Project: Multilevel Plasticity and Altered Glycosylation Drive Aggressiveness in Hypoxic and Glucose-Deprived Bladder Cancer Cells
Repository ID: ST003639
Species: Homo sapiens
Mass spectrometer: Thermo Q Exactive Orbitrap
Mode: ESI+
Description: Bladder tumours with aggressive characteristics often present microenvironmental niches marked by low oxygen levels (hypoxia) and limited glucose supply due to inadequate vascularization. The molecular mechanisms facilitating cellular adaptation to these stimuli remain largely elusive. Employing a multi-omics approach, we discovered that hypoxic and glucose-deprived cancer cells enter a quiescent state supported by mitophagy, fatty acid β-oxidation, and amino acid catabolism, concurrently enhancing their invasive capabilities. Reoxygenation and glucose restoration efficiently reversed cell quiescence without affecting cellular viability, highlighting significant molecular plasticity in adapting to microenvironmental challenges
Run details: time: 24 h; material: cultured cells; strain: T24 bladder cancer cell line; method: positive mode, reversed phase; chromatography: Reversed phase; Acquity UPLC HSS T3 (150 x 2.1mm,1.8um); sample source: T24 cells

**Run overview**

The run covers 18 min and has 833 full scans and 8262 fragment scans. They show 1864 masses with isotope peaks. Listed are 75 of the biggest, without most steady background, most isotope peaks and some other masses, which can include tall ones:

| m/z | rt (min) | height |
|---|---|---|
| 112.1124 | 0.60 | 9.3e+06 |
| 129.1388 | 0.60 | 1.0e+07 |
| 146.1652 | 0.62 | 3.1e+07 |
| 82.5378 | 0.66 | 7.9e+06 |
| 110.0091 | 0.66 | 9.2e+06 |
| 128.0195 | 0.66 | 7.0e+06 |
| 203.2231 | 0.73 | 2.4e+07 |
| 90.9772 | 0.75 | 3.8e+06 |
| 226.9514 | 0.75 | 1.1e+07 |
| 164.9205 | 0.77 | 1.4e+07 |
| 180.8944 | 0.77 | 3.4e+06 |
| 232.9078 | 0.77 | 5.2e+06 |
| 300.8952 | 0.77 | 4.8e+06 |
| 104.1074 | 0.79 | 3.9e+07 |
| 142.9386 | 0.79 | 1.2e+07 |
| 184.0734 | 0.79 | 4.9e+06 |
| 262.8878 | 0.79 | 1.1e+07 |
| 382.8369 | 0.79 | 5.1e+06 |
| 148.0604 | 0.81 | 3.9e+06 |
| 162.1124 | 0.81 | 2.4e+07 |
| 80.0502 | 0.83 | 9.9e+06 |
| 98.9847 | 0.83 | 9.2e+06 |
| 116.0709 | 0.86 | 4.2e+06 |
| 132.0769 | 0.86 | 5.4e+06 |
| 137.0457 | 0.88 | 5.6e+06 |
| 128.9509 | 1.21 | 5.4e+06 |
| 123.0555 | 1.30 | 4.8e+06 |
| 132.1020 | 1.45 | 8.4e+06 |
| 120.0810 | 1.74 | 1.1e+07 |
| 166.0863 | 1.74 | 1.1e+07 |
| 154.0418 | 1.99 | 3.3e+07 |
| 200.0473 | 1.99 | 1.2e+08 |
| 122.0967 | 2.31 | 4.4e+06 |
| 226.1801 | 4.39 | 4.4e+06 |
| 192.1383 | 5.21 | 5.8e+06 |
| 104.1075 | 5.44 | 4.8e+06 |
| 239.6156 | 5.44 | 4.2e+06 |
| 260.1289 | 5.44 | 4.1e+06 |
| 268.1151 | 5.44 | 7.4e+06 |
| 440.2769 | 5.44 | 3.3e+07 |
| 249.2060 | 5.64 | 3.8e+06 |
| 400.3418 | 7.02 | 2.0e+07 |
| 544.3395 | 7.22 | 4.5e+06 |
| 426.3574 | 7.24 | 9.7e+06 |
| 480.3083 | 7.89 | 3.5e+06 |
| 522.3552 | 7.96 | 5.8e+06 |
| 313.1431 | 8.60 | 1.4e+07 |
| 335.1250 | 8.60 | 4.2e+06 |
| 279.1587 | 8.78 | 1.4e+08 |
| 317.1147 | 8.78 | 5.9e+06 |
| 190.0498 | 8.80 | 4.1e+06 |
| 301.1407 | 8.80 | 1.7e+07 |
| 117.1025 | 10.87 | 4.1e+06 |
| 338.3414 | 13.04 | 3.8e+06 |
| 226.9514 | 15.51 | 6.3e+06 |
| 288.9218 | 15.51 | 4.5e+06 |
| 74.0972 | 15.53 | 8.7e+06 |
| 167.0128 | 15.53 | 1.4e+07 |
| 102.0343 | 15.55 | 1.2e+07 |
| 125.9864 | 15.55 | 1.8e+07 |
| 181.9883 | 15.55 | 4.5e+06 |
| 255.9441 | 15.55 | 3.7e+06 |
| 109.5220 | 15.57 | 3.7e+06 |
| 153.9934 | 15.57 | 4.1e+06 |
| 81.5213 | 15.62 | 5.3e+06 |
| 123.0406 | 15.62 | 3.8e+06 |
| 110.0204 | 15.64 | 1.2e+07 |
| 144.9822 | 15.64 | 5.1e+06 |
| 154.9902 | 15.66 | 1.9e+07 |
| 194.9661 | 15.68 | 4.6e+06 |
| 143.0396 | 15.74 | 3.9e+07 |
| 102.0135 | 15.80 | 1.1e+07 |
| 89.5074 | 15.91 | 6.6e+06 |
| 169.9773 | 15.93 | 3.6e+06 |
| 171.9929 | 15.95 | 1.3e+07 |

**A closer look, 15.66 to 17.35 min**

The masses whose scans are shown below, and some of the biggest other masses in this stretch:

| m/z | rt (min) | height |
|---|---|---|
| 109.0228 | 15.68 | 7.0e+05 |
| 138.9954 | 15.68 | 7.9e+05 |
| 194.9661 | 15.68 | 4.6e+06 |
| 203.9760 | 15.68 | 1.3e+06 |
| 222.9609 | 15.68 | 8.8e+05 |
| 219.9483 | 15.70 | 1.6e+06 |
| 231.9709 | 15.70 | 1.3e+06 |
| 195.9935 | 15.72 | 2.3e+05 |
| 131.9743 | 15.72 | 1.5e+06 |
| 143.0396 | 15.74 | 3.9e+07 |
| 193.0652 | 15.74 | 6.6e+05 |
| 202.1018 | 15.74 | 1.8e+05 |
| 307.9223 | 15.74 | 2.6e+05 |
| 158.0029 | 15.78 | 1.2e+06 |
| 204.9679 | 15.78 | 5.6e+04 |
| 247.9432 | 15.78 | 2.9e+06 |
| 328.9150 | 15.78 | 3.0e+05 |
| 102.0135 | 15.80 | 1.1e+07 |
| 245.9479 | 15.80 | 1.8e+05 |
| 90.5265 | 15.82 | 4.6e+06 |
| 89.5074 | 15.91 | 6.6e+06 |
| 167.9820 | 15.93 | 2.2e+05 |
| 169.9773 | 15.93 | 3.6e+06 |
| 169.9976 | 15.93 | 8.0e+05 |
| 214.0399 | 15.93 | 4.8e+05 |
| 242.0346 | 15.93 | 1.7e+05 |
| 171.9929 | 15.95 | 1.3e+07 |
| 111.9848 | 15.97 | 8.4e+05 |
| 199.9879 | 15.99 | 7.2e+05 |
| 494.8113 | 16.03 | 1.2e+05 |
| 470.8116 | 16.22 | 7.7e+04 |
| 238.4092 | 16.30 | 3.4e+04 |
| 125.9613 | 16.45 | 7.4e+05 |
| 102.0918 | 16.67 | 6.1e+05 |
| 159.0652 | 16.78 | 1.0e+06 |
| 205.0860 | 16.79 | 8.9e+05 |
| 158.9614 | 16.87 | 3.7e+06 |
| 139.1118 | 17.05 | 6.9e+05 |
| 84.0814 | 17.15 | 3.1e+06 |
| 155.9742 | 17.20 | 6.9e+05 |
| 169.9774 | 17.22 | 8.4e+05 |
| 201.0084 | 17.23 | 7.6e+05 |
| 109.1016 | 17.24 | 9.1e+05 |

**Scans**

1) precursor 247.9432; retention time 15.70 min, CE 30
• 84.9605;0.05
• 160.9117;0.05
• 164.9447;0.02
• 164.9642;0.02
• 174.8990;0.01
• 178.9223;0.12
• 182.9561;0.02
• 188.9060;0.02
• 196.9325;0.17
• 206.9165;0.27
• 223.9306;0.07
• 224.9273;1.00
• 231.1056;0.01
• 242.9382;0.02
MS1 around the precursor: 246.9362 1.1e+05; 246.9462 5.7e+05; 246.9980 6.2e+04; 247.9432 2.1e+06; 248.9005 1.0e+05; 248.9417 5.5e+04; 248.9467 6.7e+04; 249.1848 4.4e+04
Likely inorganic or metal-containing ion. Estimated probability 0.80.

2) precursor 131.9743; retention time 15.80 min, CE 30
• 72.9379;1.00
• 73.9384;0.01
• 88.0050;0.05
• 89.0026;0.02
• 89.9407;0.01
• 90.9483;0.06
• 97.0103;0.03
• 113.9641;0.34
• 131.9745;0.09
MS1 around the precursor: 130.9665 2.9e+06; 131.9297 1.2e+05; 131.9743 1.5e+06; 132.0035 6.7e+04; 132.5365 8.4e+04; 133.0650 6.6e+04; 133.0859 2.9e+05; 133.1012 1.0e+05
Likely inorganic or metal-containing ion. Estimated probability 0.80.

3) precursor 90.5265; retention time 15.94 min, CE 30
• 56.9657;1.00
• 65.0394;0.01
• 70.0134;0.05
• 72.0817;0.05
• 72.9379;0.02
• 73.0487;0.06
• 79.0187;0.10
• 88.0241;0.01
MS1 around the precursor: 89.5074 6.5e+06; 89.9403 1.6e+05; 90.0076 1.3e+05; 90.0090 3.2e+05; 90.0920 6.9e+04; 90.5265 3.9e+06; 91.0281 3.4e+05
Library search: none. No confident formula.

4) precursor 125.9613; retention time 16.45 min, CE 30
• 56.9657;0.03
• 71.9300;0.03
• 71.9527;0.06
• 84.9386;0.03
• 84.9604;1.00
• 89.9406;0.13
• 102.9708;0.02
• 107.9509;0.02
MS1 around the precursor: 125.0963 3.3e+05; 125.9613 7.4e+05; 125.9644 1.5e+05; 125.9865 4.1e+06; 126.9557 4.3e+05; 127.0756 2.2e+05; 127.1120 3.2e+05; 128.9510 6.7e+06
Likely inorganic or metal-containing ion. Estimated probability 0.80. The spectrum may be mixed.

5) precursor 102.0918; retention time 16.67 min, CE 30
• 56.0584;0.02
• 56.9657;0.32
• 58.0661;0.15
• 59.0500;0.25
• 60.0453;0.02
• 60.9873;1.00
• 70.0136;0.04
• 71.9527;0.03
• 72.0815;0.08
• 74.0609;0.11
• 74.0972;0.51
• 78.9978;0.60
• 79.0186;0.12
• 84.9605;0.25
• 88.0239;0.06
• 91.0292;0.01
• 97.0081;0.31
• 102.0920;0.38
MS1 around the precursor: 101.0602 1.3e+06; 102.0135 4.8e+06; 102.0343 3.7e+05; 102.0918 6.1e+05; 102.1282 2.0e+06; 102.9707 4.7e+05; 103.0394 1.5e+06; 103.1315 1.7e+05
Tentative composition C5H12NO+. This spectrum alone may not be enough to confirm it. The spectrum may be mixed.

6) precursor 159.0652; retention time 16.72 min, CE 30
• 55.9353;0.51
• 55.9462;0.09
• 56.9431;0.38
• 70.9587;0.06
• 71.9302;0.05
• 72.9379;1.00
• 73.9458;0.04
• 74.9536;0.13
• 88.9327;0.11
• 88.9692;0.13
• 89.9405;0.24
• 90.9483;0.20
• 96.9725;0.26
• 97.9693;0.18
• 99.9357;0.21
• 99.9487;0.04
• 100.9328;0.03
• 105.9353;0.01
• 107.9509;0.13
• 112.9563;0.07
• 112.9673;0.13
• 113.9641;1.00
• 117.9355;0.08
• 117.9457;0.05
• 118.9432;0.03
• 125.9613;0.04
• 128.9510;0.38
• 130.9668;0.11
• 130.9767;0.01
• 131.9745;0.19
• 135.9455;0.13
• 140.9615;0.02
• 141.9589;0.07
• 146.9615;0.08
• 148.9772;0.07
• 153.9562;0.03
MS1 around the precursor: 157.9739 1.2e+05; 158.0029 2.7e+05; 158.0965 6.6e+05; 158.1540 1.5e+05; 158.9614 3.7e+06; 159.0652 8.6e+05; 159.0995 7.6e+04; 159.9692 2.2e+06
Likely formula C7H10O4 ([M+H]+, ion C7H11O4+). Much of the strong signal is not assigned to this ion. The spectrum may be mixed.

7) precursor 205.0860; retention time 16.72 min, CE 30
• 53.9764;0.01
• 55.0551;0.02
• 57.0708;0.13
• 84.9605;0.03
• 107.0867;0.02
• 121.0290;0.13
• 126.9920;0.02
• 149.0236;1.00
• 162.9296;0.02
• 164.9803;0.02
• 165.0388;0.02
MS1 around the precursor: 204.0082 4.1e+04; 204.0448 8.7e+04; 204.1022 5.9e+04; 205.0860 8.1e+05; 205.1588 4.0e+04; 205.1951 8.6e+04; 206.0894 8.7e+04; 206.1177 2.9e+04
Likely Monobutyl phthalate, CCCCOC(=O)c1ccccc1C(=O)O or a close isomer (C12H14O4, [M+H-H2O]+). Estimated probability 0.86.
Possible structures for C12H14O4 [M+H-H2O]+ (probability): Monobutyl phthalate, CCCCOC(=O)c1ccccc1C(=O)O: 41%; not listed: 59%
Annotated peaks: 57.0708: C4H9+; 121.0290: C7H5O2+ loss of C5H8O; 149.0236: C8H5O3+ loss of C4H8

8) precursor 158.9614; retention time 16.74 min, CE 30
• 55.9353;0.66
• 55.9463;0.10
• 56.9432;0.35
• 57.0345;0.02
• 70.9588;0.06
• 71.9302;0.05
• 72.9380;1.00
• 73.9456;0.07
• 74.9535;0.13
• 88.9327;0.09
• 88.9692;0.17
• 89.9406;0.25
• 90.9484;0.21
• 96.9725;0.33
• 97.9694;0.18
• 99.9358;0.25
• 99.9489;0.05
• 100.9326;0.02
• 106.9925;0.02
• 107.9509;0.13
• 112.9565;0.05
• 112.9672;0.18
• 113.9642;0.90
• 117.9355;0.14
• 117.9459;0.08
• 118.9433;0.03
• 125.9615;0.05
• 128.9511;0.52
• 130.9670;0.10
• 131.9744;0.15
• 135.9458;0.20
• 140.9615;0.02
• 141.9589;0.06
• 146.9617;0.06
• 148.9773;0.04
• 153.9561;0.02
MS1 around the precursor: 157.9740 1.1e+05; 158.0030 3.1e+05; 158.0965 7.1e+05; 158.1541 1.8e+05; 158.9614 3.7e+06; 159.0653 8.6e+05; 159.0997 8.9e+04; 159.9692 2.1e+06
Likely salt cluster ion. Estimated probability 0.80.

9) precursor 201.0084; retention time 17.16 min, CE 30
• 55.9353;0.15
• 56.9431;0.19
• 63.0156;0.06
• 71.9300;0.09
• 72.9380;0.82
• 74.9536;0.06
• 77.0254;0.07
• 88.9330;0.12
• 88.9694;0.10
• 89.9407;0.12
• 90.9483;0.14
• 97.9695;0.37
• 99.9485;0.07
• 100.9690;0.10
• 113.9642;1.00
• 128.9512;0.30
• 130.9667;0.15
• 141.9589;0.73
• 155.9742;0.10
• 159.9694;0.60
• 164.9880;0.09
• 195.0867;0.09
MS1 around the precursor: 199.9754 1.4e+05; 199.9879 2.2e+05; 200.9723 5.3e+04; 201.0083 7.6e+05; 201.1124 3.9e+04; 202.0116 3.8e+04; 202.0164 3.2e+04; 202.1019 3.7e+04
Likely inorganic or metal-containing ion. Estimated probability 0.80.

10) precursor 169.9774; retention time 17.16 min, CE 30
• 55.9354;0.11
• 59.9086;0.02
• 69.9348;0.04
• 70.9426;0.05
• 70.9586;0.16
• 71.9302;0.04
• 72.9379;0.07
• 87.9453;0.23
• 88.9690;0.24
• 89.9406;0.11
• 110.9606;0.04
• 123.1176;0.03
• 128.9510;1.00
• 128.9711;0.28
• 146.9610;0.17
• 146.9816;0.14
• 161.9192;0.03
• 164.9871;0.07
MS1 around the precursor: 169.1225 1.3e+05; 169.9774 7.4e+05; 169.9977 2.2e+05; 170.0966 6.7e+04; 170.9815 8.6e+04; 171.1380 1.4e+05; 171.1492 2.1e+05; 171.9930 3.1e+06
Likely inorganic or metal-containing ion. Estimated probability 0.80.

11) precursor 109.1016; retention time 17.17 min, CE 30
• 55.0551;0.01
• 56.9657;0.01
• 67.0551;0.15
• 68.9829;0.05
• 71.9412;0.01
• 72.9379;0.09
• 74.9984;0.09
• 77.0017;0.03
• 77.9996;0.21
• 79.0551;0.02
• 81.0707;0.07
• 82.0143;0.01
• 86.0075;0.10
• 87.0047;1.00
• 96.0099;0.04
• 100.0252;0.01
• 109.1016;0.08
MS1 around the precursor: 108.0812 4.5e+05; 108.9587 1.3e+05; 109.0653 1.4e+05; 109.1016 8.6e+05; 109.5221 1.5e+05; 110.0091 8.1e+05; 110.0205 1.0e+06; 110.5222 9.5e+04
Tentative composition C8H13+. This spectrum alone may not be enough to confirm it. Much of the strong signal is not assigned to this ion.

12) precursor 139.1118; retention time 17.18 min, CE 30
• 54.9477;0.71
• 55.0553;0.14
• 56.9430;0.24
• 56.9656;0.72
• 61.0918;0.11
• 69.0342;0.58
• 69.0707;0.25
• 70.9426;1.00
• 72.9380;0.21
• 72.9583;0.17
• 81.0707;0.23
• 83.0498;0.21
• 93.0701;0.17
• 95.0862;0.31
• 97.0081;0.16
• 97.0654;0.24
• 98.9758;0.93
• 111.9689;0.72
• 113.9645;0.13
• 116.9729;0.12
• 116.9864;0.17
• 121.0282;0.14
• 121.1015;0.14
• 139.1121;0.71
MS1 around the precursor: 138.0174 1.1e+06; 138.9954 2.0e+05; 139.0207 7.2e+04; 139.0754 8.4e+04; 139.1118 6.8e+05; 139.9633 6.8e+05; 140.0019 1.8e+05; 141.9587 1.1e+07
Ion formula C9H15O+; adduct and structure open. Much of the strong signal is not assigned to this ion.

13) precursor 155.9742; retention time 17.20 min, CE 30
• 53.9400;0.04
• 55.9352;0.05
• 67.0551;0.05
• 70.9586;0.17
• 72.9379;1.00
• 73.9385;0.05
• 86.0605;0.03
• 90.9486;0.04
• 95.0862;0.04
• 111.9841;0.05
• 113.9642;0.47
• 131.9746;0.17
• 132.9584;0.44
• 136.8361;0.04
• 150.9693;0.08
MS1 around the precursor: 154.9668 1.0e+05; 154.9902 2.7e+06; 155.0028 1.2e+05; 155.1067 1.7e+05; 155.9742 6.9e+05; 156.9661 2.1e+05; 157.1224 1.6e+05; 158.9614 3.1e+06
Likely inorganic or metal-containing ion. Estimated probability 0.80.

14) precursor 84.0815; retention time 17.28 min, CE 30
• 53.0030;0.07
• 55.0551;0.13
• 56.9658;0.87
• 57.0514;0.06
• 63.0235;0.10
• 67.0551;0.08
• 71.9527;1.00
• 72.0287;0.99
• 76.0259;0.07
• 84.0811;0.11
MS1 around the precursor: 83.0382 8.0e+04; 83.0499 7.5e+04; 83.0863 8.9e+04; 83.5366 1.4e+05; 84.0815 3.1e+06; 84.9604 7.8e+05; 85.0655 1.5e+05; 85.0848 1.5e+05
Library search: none. No confident formula. Fragments with one fitting formula: 67.0551 C5H7+, 55.0551 C4H7+.

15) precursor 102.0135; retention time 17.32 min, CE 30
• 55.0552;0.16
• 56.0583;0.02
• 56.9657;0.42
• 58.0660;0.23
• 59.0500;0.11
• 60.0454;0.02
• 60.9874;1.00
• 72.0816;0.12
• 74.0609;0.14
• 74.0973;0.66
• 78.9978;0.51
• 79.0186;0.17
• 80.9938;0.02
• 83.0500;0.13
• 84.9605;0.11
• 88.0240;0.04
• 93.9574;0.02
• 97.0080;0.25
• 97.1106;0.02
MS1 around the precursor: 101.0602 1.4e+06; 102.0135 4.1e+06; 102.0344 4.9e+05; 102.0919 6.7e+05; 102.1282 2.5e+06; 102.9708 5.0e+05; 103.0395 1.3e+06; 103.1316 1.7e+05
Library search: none. No confident formula.

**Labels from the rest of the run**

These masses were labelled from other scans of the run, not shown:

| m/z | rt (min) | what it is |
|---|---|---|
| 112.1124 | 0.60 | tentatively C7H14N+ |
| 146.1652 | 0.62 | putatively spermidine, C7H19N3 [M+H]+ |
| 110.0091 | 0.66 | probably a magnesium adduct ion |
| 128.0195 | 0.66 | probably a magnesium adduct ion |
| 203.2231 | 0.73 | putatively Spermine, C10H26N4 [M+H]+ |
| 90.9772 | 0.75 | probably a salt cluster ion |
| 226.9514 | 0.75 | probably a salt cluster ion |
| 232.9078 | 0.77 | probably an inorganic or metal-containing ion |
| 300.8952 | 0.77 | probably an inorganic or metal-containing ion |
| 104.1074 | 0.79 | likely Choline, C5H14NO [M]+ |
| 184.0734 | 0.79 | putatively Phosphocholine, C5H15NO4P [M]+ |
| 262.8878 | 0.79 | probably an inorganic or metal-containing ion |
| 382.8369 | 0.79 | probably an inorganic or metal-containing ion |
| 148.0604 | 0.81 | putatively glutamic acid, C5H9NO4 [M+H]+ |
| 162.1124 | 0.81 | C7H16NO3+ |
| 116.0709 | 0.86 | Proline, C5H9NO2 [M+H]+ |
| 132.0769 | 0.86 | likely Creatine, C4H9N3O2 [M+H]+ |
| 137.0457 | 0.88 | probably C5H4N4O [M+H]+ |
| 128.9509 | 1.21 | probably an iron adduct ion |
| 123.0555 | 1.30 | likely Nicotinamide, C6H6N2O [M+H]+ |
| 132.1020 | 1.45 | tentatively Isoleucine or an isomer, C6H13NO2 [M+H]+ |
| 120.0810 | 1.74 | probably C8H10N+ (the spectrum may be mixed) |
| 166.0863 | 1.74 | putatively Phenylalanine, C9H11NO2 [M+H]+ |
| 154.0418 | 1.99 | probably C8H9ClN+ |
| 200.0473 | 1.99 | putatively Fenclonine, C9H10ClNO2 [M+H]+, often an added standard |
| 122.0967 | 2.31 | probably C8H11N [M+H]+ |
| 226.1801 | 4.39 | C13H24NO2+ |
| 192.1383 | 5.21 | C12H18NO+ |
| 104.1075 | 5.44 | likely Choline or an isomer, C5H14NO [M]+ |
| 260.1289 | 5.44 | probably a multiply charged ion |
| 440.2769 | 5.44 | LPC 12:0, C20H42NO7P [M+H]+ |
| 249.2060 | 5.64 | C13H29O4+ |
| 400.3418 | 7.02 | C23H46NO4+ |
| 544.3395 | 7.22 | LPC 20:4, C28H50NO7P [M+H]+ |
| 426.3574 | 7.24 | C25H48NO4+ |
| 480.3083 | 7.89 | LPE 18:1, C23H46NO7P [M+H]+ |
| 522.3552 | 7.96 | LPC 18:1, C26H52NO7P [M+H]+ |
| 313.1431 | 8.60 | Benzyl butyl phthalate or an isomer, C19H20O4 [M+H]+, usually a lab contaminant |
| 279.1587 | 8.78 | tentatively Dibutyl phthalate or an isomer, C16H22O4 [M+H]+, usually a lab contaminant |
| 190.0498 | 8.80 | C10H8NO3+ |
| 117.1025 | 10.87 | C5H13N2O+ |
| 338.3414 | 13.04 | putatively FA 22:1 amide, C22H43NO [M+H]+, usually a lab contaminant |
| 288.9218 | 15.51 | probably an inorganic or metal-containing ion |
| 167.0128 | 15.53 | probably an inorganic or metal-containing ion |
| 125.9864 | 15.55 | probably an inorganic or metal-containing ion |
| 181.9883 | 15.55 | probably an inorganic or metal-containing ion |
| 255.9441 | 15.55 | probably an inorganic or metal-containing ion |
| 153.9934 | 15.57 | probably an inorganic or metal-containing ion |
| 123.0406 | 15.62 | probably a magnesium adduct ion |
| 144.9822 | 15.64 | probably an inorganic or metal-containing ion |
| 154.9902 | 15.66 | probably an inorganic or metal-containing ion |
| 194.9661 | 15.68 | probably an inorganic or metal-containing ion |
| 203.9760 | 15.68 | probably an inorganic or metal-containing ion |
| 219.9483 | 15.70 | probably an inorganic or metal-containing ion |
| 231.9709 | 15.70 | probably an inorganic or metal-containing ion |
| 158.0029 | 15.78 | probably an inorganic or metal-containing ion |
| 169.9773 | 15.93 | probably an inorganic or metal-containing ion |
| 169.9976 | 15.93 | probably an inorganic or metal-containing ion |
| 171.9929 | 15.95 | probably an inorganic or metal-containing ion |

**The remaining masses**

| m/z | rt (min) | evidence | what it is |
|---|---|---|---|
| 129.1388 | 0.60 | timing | probably [M+H-NH3]+ of the molecule that gives 146.1652 (putatively spermidine) |
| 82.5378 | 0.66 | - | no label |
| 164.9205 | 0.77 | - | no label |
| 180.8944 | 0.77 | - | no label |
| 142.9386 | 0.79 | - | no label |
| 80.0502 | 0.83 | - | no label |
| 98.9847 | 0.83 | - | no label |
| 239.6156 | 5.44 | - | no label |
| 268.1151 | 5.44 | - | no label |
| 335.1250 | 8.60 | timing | probably [M+Na]+ of the molecule that gives 313.1431 (Benzyl butyl phthalate or an isomer), usually a lab contaminant |
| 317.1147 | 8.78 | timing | probably [M+K]+ of the molecule that gives 279.1587 (tentatively Dibutyl phthalate or an isomer), usually a lab contaminant |
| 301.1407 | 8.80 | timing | probably [M+Na]+ of the molecule that gives 279.1587 (tentatively Dibutyl phthalate or an isomer), usually a lab contaminant |
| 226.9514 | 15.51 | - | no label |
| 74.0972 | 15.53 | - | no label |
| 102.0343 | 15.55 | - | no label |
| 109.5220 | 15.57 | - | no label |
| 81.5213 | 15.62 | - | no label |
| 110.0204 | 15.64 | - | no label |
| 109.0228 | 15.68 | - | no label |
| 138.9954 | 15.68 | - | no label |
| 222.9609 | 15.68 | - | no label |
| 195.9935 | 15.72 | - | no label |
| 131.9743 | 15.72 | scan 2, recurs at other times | probably an inorganic or metal-containing ion (perhaps background, or a peak's tail) |
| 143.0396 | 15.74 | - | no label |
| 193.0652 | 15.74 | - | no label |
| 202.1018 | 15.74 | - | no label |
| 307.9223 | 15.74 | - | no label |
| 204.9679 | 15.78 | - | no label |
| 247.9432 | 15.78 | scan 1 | probably an inorganic or metal-containing ion |
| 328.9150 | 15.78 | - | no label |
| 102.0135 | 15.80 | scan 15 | no label |
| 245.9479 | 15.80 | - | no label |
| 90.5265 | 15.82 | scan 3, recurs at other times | no label (perhaps background, or a peak's tail) |
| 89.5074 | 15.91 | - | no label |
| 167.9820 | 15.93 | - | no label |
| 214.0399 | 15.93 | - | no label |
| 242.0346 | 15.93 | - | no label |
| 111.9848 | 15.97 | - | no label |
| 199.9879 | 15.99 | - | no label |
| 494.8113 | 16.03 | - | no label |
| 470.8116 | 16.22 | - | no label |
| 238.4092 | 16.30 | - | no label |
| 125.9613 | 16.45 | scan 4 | probably an inorganic or metal-containing ion |
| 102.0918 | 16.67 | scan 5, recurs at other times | tentatively C5H12NO+ (the spectrum may be mixed) (perhaps background, or a peak's tail) |
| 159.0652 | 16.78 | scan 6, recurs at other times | probably C7H10O4 [M+H]+ (the spectrum may be mixed) (perhaps background, or a peak's tail) |
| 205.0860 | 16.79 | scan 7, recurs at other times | likely Monobutyl phthalate or an isomer, C12H14O4 [M+H-H2O]+, usually a lab contaminant (perhaps background, or a peak's tail) |
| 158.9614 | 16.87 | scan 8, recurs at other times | probably a salt cluster ion (perhaps background, or a peak's tail) |
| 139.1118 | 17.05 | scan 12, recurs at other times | probably C9H15O+ (the spectrum may be mixed) (perhaps background, or a peak's tail) |
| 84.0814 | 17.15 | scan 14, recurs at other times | no label (perhaps background, or a peak's tail) |
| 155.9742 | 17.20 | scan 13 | probably an inorganic or metal-containing ion |
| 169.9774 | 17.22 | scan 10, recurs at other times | probably an inorganic or metal-containing ion (perhaps background, or a peak's tail) |
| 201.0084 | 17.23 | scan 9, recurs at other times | probably an inorganic or metal-containing ion (perhaps background, or a peak's tail) |
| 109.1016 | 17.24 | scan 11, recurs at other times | tentatively C8H13+ (the spectrum may be mixed) (perhaps background, or a peak's tail) |

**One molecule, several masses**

- At 0.62 min, 2 masses probably come from one molecule, putatively spermidine (C7H19N3): 146.1652 [M+H]+ and 129.1388 [M+H-NH3]+.
- At 8.60 min, 2 masses probably come from one molecule, Benzyl butyl phthalate or an isomer (C19H20O4), usually a lab contaminant: 313.1431 [M+H]+ and 335.1250 [M+Na]+.
- At 8.78 min, 3 masses probably come from one molecule, tentatively Dibutyl phthalate or an isomer (C16H22O4), usually a lab contaminant: 279.1587 [M+H]+, 301.1407 [M+Na]+ and 317.1147 [M+K]+.